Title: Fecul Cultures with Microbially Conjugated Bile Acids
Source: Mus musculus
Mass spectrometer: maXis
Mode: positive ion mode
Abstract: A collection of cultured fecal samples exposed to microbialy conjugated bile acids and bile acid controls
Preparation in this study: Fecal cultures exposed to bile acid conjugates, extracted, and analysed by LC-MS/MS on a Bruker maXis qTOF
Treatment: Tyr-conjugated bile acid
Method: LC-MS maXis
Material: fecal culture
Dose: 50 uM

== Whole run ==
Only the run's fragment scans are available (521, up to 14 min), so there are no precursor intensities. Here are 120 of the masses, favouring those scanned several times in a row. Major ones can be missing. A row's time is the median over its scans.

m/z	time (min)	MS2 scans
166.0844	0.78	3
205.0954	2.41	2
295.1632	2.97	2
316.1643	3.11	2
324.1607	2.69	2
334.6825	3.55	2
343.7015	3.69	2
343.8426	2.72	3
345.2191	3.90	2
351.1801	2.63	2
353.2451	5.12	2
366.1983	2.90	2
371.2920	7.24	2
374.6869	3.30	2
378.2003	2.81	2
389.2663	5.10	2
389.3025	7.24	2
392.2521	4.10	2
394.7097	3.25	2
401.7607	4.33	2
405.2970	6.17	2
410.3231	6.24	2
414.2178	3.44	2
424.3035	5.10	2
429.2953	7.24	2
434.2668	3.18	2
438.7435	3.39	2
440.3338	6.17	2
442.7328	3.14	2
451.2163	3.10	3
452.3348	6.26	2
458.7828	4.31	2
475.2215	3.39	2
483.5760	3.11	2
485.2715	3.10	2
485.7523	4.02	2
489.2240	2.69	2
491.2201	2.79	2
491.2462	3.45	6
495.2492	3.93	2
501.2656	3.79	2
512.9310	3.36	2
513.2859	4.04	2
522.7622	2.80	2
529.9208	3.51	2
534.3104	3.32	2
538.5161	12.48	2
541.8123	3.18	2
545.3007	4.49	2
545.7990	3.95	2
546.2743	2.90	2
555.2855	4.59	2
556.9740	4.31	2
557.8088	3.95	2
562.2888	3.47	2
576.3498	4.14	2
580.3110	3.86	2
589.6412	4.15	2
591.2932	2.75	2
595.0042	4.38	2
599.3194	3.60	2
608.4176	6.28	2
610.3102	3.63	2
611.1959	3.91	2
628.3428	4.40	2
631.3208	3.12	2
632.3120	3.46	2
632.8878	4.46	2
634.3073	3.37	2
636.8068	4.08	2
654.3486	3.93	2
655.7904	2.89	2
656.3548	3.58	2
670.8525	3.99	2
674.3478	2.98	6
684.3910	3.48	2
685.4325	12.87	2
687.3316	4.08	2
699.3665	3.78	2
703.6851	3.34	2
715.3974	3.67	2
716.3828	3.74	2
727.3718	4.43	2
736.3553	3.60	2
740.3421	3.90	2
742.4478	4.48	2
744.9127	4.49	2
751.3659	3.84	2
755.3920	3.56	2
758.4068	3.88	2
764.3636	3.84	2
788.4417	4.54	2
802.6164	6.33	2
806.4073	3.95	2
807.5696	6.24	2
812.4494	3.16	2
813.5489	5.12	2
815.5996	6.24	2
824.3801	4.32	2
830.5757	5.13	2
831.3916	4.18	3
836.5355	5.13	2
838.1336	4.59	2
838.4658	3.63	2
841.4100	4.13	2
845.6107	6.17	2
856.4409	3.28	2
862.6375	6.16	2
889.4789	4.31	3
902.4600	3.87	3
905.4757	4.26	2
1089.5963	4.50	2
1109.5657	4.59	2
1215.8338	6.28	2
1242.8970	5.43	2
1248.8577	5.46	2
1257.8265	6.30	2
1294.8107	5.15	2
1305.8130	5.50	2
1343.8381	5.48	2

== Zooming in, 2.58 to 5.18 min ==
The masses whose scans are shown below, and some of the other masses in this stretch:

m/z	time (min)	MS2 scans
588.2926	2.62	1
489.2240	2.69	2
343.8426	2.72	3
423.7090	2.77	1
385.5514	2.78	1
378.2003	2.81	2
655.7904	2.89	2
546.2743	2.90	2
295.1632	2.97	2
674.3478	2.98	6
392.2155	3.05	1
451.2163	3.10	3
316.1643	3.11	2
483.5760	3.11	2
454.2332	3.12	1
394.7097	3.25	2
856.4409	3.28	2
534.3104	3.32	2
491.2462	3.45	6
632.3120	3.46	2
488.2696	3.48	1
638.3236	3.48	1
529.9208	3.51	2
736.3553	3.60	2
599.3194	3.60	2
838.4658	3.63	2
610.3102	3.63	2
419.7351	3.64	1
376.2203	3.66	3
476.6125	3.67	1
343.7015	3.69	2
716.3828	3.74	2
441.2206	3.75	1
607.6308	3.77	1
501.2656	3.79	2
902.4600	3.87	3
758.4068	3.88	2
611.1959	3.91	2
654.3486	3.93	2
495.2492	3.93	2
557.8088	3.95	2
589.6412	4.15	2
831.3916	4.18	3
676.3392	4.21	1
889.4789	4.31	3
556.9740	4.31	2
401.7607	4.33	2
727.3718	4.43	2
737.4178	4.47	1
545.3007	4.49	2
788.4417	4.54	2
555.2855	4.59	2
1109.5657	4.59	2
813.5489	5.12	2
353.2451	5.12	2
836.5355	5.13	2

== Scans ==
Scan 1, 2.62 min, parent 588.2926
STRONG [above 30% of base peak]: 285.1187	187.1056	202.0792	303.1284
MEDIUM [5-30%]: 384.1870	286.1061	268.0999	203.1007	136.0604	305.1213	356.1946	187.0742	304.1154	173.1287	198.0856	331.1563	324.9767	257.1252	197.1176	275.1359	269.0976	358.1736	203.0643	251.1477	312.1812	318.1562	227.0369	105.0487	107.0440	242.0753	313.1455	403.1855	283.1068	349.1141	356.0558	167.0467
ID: Ion C24H42N7O10+, likely [M+H]+ of C24H41N7O10; structure open. A better scan would help confirm this.
Peak assignments:
  m/z 107.0440 C2H7N2O3+
  m/z 167.0467 C12H7O+
  m/z 187.0742 C12H11O2+
  m/z 187.1056 C8H15N2O3+
  m/z 198.0856 C8H12N3O3+
  m/z 257.1252 C15H17N2O2+
  m/z 275.1359 C15H19N2O3+
  m/z 312.1812 C17H22N5O+
  m/z 356.0558 C14H14NO10+
  m/z 403.1855 C21H27N2O6+

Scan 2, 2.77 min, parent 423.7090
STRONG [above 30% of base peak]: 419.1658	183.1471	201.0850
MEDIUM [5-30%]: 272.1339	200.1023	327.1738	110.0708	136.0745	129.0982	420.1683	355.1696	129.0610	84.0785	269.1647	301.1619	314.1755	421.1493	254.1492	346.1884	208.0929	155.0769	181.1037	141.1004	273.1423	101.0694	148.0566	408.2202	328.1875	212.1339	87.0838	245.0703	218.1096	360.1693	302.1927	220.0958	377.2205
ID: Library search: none. No confident formula. Small ions: 101.0694 C4H9N2O+, 84.0785 C5H10N+.

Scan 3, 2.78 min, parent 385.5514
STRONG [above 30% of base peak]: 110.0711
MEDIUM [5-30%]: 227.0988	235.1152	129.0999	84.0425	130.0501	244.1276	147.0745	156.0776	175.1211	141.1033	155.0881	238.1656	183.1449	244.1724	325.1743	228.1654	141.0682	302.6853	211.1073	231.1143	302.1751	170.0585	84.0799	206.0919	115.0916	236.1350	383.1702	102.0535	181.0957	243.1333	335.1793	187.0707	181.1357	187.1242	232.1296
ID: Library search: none. No confident formula. Small ions: 102.0535 C4H8NO2+, 84.0799 C5H10N+.

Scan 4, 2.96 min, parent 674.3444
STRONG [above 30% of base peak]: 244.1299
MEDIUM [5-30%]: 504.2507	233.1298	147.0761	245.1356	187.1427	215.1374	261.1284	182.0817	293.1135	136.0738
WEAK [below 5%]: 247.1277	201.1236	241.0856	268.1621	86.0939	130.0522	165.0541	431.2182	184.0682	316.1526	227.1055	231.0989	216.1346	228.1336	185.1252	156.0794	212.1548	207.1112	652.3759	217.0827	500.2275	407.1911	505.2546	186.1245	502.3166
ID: Tentative composition C32H48N7O9+. A better scan would help confirm this.
Chance of each structure for C32H47N7O9 [M+H]+:
  CC(N)C(=O)NC(C(=O)N1CCCC1C(=O)NC(Cc1ccc(O)cc1)C(=O)N1CCCC1C(=O)NC(CCC(N)=O)C(=O)O)C(C)C (22%)
  other (78%)
Peak assignments:
  m/z 136.0738 C8H10NO+
  m/z 147.0761 C5H11N2O3+
  m/z 187.1427 C9H19N2O2+
  m/z 215.1374 C10H19N2O3+
  m/z 233.1298 C18H17+
  m/z 268.1621 C13H22N3O3+

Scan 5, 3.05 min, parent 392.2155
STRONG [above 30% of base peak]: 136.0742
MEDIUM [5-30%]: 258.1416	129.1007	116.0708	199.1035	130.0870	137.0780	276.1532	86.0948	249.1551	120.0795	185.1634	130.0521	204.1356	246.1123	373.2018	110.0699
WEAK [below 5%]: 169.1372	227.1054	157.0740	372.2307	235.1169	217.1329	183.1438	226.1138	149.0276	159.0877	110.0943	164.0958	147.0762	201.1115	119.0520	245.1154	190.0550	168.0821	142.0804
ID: Ion C20H30N3O5+, likely [M+H]+ of C20H29N3O5; structure open. A better scan would help confirm this.
Chance of each structure for C20H29N3O5 [M+H]+:
  Tyr-Ile-Pro, CCC(C)C(NC(=O)C(N)Cc1ccc(O)cc1)C(=O)N1CCCC1C(=O)O (6%)
  Leu-Tyr-Pro, CC(C)CC(N)C(=O)NC(Cc1ccc(O)cc1)C(=O)N1CCCC1C(=O)O (4%)
  Tyr-Leu-Pro, CC(C)CC(NC(=O)C(N)Cc1ccc(O)cc1)C(=O)N1CCCC1C(=O)O (4%)
  Ile-Tyr-Pro, CCC(C)C(N)C(=O)NC(Cc1ccc(O)cc1)C(=O)N1CCCC1C(=O)O (3%)
  other (83%)
Peak assignments:
  m/z 86.0948 C5H12N+
  m/z 110.0699 C5H8N3+
  m/z 116.0708 C5H10NO2+
  m/z 120.0795 C8H10N+
  m/z 129.1007 C6H13N2O+
  m/z 136.0742 C8H10NO+
  m/z 157.0740 C10H9N2+
  m/z 185.1634 C10H21N2O+
  m/z 204.1356 C13H18NO+
  m/z 217.1329 C13H17N2O+
  m/z 227.1054 C15H15O2+
  m/z 258.1416 C11H20N3O4+
  m/z 276.1532 C11H22N3O5+

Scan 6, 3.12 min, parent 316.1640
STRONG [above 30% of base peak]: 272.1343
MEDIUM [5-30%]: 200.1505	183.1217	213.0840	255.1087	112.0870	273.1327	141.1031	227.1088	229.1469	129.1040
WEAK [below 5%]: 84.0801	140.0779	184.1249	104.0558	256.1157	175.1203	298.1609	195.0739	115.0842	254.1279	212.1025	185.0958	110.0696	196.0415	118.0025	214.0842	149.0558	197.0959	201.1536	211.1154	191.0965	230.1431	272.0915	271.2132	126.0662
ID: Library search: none. Candidate ion formulas, none certain: C17H22N3O3+ 0.46.

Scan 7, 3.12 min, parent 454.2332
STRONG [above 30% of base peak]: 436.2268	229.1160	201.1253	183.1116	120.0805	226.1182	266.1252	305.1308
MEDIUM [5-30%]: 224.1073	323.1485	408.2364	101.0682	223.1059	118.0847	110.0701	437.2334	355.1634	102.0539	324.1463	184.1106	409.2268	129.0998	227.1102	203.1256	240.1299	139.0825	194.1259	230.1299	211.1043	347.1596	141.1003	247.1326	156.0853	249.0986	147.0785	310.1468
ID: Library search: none. No confident formula. Small ions: 120.0805 C8H10N+, 118.0847 C5H12NO2+, 102.0539 C4H8NO2+. Often a marker: 120.0805 (phenylalanine immonium); isomers are possible.

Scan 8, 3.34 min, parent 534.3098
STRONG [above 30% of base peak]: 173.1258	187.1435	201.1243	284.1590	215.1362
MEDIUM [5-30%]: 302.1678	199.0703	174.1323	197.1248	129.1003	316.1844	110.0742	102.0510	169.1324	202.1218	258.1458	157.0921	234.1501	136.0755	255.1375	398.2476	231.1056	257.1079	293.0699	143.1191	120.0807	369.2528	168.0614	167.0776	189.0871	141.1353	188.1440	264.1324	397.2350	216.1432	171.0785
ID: Tentative composition C23H44N5O9+.
Peak assignments:
  m/z 120.0807 C8H10N+
  m/z 129.1003 C6H13N2O+
  m/z 136.0755 C8H10NO+
  m/z 169.1324 C9H17N2O+
  m/z 171.0785 C12H11O+
  m/z 174.1323 C6H16N5O+
  m/z 187.1435 C9H19N2O2+
  m/z 199.0703 C8H11N2O4+
  m/z 202.1218 C13H16NO+
  m/z 215.1362 C10H19N2O3+
  m/z 216.1432 C8H18N5O2+
  m/z 231.1056 C8H15N4O4+
  m/z 255.1375 C17H19O2+
  m/z 257.1079 C6H17N4O7+
  m/z 258.1458 C16H20NO2+
  m/z 264.1324 C13H18N3O3+
  m/z 284.1590 C13H22N3O4+
  m/z 302.1678 C13H24N3O5+
  m/z 316.1844 C14H26N3O5+
  m/z 369.2528 C16H37N2O7+

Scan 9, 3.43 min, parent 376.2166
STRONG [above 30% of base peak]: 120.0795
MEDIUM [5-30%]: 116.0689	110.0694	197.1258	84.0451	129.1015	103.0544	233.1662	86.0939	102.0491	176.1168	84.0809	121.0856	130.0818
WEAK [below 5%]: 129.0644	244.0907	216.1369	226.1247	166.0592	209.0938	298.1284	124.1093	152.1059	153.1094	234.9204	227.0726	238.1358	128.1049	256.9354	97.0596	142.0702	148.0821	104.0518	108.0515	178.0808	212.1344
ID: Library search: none. No confident formula. Small ions: 116.0689 C5H10NO2+, 84.0809 C5H10N+, 84.0451 C4H6NO+.

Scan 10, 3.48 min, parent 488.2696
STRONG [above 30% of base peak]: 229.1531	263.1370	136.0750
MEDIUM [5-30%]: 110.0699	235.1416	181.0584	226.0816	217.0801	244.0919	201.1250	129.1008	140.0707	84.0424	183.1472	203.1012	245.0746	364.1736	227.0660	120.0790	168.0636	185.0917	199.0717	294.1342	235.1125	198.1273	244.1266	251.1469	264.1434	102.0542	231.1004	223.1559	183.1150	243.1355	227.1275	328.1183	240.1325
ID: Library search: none. No confident formula. Small ions: 140.0707 C7H10NO2+, 102.0542 C4H8NO2+.

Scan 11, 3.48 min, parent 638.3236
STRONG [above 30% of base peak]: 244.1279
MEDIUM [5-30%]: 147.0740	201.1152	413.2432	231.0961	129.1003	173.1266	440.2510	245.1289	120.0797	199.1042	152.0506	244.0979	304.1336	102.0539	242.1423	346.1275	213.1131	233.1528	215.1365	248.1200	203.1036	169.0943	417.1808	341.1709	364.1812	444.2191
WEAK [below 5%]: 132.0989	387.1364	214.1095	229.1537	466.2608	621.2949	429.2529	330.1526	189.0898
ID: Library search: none. Candidate ion formulas, none certain: C35H48N3O6S+ 0.09. Small ions: 147.0740 C5H11N2O3+, 120.0797 C8H10N+, 102.0539 C4H8NO2+.

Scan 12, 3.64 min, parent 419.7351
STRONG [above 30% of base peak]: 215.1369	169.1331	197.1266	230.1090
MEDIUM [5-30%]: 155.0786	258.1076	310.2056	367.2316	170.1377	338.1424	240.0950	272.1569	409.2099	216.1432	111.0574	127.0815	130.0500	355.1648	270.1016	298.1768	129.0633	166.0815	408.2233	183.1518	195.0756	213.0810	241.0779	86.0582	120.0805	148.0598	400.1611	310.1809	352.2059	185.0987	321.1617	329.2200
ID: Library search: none. No confident formula. Small ions: 120.0805 C8H10N+, 86.0582 C4H8NO+.

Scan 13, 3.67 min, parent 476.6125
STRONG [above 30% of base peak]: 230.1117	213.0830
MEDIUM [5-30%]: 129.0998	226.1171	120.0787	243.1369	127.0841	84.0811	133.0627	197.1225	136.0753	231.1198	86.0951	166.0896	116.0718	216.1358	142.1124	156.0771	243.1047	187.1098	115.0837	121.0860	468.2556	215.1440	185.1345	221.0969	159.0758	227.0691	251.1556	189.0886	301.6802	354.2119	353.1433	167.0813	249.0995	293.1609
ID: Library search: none. No confident formula. Small ions: 86.0951 C5H12N+, 84.0811 C5H10N+.

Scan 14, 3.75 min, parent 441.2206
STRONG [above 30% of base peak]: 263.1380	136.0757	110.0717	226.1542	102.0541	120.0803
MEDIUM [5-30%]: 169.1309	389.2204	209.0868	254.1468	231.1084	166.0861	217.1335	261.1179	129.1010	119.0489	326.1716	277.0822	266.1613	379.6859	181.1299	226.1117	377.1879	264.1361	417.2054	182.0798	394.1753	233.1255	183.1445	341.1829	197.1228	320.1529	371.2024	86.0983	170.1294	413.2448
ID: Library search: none. No confident formula. Small ions: 120.0803 C8H10N+, 102.0541 C4H8NO2+. Often a marker: 120.0803 (phenylalanine immonium); isomers are possible.

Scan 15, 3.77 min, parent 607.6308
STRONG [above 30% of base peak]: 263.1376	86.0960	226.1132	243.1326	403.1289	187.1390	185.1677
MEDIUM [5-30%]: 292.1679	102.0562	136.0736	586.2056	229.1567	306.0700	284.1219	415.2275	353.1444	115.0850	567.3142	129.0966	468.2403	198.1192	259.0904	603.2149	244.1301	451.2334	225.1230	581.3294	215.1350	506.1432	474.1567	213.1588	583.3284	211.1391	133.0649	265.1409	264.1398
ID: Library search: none. No confident formula. Small ions: 115.0850 C5H11N2O+, 86.0960 C5H12N+. Often a marker: 86.0960 (leucine or isoleucine immonium); isomers are possible.

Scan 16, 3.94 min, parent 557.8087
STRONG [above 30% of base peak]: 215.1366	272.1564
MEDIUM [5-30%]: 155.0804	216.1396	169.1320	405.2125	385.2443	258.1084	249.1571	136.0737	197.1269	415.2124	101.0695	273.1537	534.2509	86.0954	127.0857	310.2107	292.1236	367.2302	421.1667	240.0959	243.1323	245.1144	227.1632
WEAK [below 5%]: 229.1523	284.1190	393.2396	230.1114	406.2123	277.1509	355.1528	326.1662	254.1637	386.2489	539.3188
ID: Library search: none. No confident formula. Small ions: 101.0695 C4H9N2O+, 86.0954 C5H12N+.

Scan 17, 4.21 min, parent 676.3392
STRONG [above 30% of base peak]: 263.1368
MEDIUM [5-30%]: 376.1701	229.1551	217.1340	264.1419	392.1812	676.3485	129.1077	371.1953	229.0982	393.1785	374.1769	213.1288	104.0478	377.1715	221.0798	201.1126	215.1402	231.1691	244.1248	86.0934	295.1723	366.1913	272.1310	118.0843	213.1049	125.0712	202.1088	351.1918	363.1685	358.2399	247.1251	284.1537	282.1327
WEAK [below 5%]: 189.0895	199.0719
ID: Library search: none. No confident formula. Small ions: 125.0712 C6H9N2O+, 118.0843 C5H12NO2+.

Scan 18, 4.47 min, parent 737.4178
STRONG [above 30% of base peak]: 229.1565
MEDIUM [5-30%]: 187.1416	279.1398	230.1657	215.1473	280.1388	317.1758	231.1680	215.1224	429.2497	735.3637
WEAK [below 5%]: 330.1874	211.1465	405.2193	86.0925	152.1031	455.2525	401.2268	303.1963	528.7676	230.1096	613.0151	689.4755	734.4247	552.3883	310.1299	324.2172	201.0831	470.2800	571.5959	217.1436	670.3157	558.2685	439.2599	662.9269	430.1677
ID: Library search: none. No confident formula.

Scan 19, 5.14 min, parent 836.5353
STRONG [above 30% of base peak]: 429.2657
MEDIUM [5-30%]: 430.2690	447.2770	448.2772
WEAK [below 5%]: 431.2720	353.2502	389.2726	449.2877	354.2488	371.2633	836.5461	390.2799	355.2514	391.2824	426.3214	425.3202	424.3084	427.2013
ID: Tentative composition C48H76NaO10+. What was isolated is the M+1 isotope of that ion.

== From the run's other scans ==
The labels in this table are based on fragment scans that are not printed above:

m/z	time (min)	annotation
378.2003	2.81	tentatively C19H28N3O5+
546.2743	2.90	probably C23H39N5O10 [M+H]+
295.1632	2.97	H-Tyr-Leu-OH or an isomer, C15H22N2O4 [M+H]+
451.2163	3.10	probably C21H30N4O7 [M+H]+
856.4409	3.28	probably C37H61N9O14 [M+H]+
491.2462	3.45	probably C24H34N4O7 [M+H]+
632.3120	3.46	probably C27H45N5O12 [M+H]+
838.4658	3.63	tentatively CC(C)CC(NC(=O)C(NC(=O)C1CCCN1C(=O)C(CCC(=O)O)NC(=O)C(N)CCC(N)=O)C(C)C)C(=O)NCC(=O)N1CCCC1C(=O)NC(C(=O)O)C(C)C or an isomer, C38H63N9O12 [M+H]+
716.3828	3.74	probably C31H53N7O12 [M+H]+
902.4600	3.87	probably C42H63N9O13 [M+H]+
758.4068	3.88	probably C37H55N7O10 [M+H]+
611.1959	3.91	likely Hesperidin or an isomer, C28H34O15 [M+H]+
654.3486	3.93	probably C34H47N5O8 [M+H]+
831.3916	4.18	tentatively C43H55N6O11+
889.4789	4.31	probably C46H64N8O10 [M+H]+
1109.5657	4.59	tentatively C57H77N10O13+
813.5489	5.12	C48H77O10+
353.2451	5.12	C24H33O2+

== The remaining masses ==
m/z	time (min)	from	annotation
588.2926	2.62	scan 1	probably C24H41N7O10 [M+H]+
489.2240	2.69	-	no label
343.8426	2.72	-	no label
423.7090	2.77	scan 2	no label
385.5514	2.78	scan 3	no label
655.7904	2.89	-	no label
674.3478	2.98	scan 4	tentatively C32H48N7O9+
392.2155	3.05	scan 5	probably C20H29N3O5 [M+H]+
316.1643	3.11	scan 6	no label
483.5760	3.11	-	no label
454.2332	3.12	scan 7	no label
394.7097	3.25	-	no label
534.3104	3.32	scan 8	tentatively C23H44N5O9+
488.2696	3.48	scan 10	no label
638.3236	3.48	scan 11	no label
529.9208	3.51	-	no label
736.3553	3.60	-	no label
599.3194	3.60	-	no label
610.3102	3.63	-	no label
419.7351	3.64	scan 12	no label
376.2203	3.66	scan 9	no label
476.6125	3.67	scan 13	no label
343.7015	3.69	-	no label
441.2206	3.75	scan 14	no label
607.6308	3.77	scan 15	no label
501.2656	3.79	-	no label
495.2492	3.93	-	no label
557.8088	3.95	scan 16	no label
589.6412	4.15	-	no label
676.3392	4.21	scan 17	no label
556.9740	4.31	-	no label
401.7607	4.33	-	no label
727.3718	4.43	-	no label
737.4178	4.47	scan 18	no label
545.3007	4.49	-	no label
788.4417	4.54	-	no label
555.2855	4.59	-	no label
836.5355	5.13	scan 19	perhaps an isotope peak of C48H76NaO10+